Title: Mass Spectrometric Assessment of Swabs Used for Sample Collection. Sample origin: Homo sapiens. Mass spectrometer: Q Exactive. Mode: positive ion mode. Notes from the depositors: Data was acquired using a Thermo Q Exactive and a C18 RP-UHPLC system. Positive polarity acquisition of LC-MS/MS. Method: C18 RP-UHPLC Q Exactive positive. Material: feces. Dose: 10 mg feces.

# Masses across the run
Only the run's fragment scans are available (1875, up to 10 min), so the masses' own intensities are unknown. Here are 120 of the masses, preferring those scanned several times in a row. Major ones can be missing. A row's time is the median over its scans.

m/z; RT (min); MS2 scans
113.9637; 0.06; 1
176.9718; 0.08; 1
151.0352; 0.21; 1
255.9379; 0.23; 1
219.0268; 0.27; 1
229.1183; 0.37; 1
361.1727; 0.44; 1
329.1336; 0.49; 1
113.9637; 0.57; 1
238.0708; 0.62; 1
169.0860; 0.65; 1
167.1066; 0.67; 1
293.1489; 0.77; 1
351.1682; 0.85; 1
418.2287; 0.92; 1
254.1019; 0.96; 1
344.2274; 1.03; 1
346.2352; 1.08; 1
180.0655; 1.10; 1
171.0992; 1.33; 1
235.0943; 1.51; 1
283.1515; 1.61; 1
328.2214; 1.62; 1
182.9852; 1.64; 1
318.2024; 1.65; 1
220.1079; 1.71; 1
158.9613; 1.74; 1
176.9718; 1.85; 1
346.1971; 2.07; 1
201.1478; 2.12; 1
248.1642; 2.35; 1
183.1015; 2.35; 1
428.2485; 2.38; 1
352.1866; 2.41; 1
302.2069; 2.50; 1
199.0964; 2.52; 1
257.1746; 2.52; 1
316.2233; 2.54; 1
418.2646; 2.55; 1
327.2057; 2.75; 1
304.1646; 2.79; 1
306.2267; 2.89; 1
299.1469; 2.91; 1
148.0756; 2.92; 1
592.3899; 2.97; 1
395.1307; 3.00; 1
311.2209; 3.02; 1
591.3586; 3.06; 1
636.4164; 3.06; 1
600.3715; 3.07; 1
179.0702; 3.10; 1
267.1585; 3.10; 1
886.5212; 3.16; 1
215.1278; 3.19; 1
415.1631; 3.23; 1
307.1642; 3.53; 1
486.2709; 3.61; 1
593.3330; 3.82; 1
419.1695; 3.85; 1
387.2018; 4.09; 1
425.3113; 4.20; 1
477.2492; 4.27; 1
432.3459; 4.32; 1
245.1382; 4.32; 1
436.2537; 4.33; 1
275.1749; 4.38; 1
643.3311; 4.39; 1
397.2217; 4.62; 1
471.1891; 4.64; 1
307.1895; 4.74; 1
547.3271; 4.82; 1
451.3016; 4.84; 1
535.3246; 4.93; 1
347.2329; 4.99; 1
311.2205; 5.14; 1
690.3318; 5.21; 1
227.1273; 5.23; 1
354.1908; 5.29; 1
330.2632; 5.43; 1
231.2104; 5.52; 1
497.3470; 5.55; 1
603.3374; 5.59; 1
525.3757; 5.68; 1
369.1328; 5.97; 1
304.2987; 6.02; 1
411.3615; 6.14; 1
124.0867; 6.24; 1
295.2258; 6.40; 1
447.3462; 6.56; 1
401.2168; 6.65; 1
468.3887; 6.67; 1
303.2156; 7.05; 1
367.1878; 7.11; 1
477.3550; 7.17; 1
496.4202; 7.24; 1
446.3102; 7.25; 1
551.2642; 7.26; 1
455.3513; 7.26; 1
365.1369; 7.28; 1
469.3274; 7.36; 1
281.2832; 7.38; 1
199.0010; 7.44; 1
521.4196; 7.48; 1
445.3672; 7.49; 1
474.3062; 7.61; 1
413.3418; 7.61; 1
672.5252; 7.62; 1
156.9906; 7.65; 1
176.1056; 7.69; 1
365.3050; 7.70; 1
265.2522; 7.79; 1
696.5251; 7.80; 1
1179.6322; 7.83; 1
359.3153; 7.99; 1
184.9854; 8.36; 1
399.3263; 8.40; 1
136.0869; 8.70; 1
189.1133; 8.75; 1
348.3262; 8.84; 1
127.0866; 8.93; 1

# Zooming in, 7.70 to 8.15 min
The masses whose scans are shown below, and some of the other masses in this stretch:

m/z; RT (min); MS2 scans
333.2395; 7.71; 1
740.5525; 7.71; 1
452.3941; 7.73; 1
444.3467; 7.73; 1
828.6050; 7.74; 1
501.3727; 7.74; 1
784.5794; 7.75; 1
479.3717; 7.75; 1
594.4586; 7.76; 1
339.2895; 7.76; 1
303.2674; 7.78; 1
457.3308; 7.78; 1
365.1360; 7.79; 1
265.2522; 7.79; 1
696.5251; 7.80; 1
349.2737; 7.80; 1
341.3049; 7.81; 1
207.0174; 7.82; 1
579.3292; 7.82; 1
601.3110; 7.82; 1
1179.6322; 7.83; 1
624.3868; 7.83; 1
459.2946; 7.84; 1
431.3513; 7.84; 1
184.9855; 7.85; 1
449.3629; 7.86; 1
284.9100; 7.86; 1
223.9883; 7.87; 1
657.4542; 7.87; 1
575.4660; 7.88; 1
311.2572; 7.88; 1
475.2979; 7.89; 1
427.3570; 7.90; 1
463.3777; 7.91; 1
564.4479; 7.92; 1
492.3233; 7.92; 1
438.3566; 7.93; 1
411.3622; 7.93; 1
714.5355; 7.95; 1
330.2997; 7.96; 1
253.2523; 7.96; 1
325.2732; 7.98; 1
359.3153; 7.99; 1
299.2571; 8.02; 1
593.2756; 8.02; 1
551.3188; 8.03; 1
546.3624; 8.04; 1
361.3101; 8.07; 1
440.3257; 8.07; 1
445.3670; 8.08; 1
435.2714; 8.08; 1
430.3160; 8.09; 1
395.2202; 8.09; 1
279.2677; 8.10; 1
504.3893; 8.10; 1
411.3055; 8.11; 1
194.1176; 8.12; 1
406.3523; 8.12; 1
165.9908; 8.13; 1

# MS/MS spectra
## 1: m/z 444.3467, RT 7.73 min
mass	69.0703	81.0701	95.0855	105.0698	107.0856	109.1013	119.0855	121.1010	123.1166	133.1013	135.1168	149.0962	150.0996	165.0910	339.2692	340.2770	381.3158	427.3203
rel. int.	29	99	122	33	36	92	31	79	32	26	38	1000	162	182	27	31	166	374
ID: The ion is best explained as C28H46NO3+.

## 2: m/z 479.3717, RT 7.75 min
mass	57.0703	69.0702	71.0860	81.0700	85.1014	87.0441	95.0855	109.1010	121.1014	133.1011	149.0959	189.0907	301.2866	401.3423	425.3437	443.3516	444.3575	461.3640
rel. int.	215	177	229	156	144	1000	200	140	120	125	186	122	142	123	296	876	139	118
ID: C29H51O5+; most likely C29H50O5 as [M+H]+. No structure assigned.

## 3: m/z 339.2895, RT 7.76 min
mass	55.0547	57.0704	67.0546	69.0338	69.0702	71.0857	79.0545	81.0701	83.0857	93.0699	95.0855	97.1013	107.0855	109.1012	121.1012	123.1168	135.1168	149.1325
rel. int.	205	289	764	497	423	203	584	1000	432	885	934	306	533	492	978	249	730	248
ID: The ion is C21H39O3+.

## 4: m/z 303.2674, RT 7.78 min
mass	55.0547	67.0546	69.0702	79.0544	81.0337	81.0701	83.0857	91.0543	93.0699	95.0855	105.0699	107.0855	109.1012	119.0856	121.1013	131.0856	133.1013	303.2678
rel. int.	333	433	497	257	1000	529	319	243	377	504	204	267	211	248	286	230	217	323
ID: The ion is C21H35O+.

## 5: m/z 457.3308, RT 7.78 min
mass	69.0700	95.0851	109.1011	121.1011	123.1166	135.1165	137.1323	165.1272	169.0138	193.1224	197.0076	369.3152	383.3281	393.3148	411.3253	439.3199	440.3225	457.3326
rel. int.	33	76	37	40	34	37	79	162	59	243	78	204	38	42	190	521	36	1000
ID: Best ion formula, uncertain: C29H45O4+. This ion alone may not settle the call.

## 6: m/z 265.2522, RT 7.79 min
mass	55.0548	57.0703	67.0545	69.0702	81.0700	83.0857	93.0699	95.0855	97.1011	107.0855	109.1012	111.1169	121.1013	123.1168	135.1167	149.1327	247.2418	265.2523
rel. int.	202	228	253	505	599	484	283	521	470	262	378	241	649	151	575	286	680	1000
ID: Neutral losses: H2O (water) to 247.2418. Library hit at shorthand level: FA 18:1 | C18H34O2 | [M+H-H2O]+. The chain is known only by its carbons and double bonds.

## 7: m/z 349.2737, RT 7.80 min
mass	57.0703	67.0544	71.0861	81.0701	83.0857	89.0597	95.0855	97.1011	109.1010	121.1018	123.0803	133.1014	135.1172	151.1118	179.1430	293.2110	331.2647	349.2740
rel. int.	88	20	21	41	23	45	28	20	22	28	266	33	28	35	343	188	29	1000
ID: Fragments: 179.1430 C12H19O+, 123.0803 C8H11O+. The ion is C22H37O3+.

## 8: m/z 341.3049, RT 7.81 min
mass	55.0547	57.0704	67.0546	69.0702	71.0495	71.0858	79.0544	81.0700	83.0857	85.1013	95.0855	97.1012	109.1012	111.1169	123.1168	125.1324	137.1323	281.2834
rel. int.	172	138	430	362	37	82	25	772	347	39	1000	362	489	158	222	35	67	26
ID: The ion is C21H41O3+.

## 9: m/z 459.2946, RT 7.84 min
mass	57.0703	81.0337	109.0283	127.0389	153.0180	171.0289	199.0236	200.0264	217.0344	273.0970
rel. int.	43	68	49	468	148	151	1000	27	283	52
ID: C24H43O8+; most likely C24H42O8 as [M+H]+. No structure assigned.
Structure candidates for C24H42O8 [M+H]+, most likely first: tetrabutyl butane-1,2,3,4-tetracarboxylate, CCCCOC(=O)CC(C(=O)OCCCC)C(CC(=O)OCCCC)C(=O)OCCCC (0.37) | tetrakis(2-methylpropyl) butane-1,2,3,4-tetracarboxylate, CC(C)COC(=O)CC(C(=O)OCC(C)C)C(CC(=O)OCC(C)C)C(=O)OCC(C)C (0.13) | tetrabutan-2-yl butane-1,2,3,4-tetracarboxylate, CCC(C)OC(=O)CC(C(=O)OC(C)CC)C(CC(=O)OC(C)CC)C(=O)OC(C)CC (0.04) | tetratert-butyl butane-1,2,3,4-tetracarboxylate, CC(C)(C)OC(=O)CC(C(=O)OC(C)(C)C)C(CC(=O)OC(C)(C)C)C(=O)OC(C)(C)C (0.03) | not listed (0.43)

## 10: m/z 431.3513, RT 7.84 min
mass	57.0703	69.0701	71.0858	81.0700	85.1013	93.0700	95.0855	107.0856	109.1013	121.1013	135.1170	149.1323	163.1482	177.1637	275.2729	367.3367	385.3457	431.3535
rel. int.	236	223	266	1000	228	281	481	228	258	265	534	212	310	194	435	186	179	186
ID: The ion is C28H47O3+.

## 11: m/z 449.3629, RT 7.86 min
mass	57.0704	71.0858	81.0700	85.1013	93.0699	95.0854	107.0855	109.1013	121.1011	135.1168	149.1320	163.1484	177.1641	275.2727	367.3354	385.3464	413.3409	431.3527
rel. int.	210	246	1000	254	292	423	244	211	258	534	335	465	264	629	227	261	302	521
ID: The ion is C28H49O4+.

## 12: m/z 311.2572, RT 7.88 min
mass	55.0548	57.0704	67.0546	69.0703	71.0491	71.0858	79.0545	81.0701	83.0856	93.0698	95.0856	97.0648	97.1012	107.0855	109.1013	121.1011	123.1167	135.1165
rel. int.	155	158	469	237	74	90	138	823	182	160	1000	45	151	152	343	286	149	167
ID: Fragments: 95.0856 C7H11+, 81.0701 C6H9+, 67.0546 C5H7+. The ion is C19H35O3+.

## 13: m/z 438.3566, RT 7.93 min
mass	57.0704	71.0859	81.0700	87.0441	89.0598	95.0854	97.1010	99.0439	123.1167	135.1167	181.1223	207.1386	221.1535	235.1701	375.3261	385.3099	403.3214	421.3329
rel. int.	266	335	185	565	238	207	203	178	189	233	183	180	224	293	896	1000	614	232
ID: Peaks explained: 403.3214 C26H43O3+, 385.3099 C26H41O2+, 375.3261 C25H43O2+, 87.0441 C4H7O2+. The ion is C26H48NO4+.

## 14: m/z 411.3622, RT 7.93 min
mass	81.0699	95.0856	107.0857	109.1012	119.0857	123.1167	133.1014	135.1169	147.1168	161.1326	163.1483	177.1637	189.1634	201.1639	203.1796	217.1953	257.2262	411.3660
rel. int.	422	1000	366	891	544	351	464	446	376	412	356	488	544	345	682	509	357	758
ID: Level 3: related to the [M+H-H2O]+ ion of Beta-Boswellic acid, CC1CCC2(C)CCC3(C)C(=CCC4C5(C)CCC(O)C(C)(C(=O)O)C5CCC43C)C2C1C, with -CO (-27.9949 Da). That gives C29H47O+. The link is tentative.

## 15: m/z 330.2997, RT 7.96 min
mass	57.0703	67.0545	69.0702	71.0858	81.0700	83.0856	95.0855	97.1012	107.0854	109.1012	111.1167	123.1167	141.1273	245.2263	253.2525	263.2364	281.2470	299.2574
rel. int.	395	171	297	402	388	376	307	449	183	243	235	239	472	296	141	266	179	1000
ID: Peaks explained: 299.2574 C18H35O3+, 141.1273 C9H17O+, 97.1012 C7H13+, 81.0700 C6H9+, 71.0858 C5H11+, 57.0703 C4H9+. The ion is C19H40NO3+. Class: Fatty Acyls.

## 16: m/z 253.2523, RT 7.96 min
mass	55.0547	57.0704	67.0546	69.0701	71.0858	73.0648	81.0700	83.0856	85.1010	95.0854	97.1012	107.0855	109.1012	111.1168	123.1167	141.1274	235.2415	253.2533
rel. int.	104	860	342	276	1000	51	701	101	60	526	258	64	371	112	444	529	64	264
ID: Fragments: 141.1274 C9H17O+, 123.1167 C9H15+, 95.0854 C7H11+, 81.0700 C6H9+, 71.0858 C5H11+, 57.0704 C4H9+. The ion is C17H33O+. Class: Fatty Acyls.

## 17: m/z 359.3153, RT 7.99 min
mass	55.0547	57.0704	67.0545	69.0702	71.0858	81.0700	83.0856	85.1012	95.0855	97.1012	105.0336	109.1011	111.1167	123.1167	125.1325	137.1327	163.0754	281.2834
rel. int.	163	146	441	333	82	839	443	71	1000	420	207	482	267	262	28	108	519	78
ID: C21H43O4+; most likely C21H42O4 as [M+H]+. No structure assigned.

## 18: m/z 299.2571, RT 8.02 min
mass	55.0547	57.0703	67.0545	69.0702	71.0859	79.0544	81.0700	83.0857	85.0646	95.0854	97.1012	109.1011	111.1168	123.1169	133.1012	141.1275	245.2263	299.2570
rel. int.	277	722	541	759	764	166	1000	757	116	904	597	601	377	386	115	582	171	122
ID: The ion is C18H35O3+.

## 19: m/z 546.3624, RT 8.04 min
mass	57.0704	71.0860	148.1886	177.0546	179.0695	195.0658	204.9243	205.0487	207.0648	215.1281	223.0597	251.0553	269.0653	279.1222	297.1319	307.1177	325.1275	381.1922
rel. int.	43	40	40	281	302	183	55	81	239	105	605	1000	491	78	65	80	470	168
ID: C28H52NO9+; most likely C28H48O9 as [M+NH4]+. No structure assigned.

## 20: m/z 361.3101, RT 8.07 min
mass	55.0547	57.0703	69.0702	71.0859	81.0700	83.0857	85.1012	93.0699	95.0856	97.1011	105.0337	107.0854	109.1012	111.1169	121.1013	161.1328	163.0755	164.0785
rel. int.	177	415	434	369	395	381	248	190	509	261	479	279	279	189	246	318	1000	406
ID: Best ion formula, uncertain: C24H41O2+.

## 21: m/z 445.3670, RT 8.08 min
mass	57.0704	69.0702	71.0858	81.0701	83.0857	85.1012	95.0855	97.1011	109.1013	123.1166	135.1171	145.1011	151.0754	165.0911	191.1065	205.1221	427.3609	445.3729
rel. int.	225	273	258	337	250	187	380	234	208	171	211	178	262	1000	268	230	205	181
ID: The ion is C29H49O3+. Class: Prenol lipids.

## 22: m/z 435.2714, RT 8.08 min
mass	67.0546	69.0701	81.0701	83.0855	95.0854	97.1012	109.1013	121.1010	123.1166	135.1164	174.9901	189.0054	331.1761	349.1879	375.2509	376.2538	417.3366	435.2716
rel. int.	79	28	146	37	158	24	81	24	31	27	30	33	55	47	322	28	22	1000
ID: C23H40NaO6+; most likely C23H40O6 as [M+Na]+. No structure assigned.
Structure candidates for C23H40O6 [M+Na]+, most likely first: 2,4-diacetyloxyheptadec-16-enyl acetate, C=CCCCCCCCCCCCC(CC(COC(C)=O)OC(C)=O)OC(C)=O (0.28) | not listed (0.72)

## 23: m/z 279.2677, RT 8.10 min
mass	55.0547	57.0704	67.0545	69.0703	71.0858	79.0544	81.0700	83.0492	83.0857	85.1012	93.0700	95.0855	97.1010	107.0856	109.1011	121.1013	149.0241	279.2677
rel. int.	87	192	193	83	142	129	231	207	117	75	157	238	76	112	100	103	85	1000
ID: The ion is C19H35O+.

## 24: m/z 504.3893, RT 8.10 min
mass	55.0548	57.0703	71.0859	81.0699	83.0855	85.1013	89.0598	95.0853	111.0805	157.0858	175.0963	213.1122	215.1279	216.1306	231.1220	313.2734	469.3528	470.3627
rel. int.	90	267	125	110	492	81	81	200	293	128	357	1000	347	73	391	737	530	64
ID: C27H54NO7+; most likely C27H50O7 as [M+NH4]+. No structure assigned.

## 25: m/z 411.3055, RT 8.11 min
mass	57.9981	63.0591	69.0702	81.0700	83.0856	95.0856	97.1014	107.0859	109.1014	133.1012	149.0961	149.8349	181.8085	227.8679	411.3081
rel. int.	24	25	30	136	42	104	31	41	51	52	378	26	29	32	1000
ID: C22H44NaO5+; most likely C22H44O5 as [M+Na]+. No structure assigned. This ion alone may not settle the call.

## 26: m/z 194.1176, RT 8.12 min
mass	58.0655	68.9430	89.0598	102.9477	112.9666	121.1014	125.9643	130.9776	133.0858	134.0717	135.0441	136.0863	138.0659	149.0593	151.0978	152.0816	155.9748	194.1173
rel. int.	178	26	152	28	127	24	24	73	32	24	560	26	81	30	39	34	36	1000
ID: Fragment formulas: 149.0593 C9H9O2+, 135.0441 C8H7O2+, 58.0655 C3H8N+. The ion is C11H16NO2+.

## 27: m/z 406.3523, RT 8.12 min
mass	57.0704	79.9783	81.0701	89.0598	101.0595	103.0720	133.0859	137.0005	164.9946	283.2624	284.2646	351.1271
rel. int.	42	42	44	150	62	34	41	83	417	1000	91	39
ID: C22H48NO5+; most likely C22H44O5 as [M+NH4]+. No structure assigned. Much of the strong signal is not assigned to this ion.

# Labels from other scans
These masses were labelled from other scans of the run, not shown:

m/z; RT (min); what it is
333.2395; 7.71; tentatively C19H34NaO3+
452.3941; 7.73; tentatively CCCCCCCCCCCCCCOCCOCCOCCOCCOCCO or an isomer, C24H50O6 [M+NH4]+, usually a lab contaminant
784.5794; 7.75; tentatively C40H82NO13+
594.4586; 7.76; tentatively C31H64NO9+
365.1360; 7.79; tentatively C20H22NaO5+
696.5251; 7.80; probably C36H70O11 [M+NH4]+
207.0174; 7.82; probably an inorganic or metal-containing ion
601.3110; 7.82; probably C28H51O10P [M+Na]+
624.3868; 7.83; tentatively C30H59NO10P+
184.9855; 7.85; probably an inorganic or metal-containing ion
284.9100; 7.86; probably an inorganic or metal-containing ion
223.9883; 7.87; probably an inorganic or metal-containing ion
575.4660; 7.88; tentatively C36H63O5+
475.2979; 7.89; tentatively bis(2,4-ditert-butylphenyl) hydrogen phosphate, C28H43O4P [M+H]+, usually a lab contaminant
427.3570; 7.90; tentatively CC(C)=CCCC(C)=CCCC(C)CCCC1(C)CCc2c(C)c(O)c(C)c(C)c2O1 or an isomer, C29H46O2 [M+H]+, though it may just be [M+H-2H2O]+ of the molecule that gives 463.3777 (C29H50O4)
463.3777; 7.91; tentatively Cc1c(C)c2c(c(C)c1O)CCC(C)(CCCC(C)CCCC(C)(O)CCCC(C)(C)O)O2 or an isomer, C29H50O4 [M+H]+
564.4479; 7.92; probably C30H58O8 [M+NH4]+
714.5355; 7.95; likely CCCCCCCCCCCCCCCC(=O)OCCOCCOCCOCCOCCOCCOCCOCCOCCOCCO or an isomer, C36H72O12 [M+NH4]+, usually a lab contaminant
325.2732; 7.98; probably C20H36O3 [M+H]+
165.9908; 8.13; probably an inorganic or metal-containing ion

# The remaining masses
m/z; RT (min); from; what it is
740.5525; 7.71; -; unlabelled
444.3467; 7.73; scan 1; C28H46NO3+
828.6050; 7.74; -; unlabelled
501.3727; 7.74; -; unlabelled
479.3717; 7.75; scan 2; probably C29H50O5 [M+H]+
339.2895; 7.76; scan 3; C21H39O3+
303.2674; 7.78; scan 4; C21H35O+
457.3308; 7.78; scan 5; tentatively C29H45O4+
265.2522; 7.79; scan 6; putatively FA 18:1, C18H34O2 [M+H-H2O]+
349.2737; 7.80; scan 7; C22H37O3+
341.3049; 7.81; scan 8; C21H41O3+
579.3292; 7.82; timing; probably [M+H]+ of the molecule that gives 601.3110 (C28H51O10P)
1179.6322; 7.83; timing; probably [2M+Na]+ of the molecule that gives 601.3110 (C28H51O10P)
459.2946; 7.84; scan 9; probably C24H42O8 [M+H]+
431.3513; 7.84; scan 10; C28H47O3+
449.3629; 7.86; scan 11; C28H49O4+
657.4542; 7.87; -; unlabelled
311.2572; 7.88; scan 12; C19H35O3+
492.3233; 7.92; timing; probably [M+NH4]+ of the molecule that gives 475.2979 (C28H43O4P), usually a lab contaminant
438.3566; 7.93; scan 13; C26H48NO4+
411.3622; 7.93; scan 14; C29H47O+
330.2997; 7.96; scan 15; C19H40NO3+
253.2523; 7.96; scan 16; C17H33O+
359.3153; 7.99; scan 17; probably C21H42O4 [M+H]+
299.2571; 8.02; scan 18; C18H35O3+
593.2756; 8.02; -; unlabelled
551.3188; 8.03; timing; probably [M+Na]+ of the molecule that gives 546.3624 (C28H48O9)
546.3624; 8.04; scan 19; probably C28H48O9 [M+NH4]+
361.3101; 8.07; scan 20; tentatively C24H41O2+
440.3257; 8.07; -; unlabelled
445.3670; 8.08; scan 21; C29H49O3+
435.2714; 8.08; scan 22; probably C23H40O6 [M+Na]+
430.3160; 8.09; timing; probably [M+NH4]+ of the molecule that gives 435.2714 (C23H40O6)
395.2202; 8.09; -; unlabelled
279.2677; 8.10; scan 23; C19H35O+
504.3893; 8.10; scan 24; probably C27H50O7 [M+NH4]+
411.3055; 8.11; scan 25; probably C22H44O5 [M+Na]+
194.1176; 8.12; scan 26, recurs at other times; C11H16NO2+ (perhaps background, or a peak's tail)
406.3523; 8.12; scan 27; probably C22H44O5 [M+NH4]+ (the spectrum may be mixed)

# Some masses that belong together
- At 7.82 min, 3 masses probably come from one molecule, C28H51O10P: 601.3110 [M+Na]+, 579.3292 [M+H]+ and 1179.6322 [2M+Na]+.
- At 7.89 min, 2 masses probably come from one molecule, tentatively bis(2,4-ditert-butylphenyl) hydrogen phosphate (C28H43O4P), usually a lab contaminant: 475.2979 [M+H]+ and 492.3233 [M+NH4]+.
- At 8.04 min, 2 masses probably come from one molecule, C28H48O9: 546.3624 [M+NH4]+ and 551.3188 [M+Na]+.
- At 8.08 min, 2 masses probably come from one molecule, C23H40O6: 435.2714 [M+Na]+ and 430.3160 [M+NH4]+.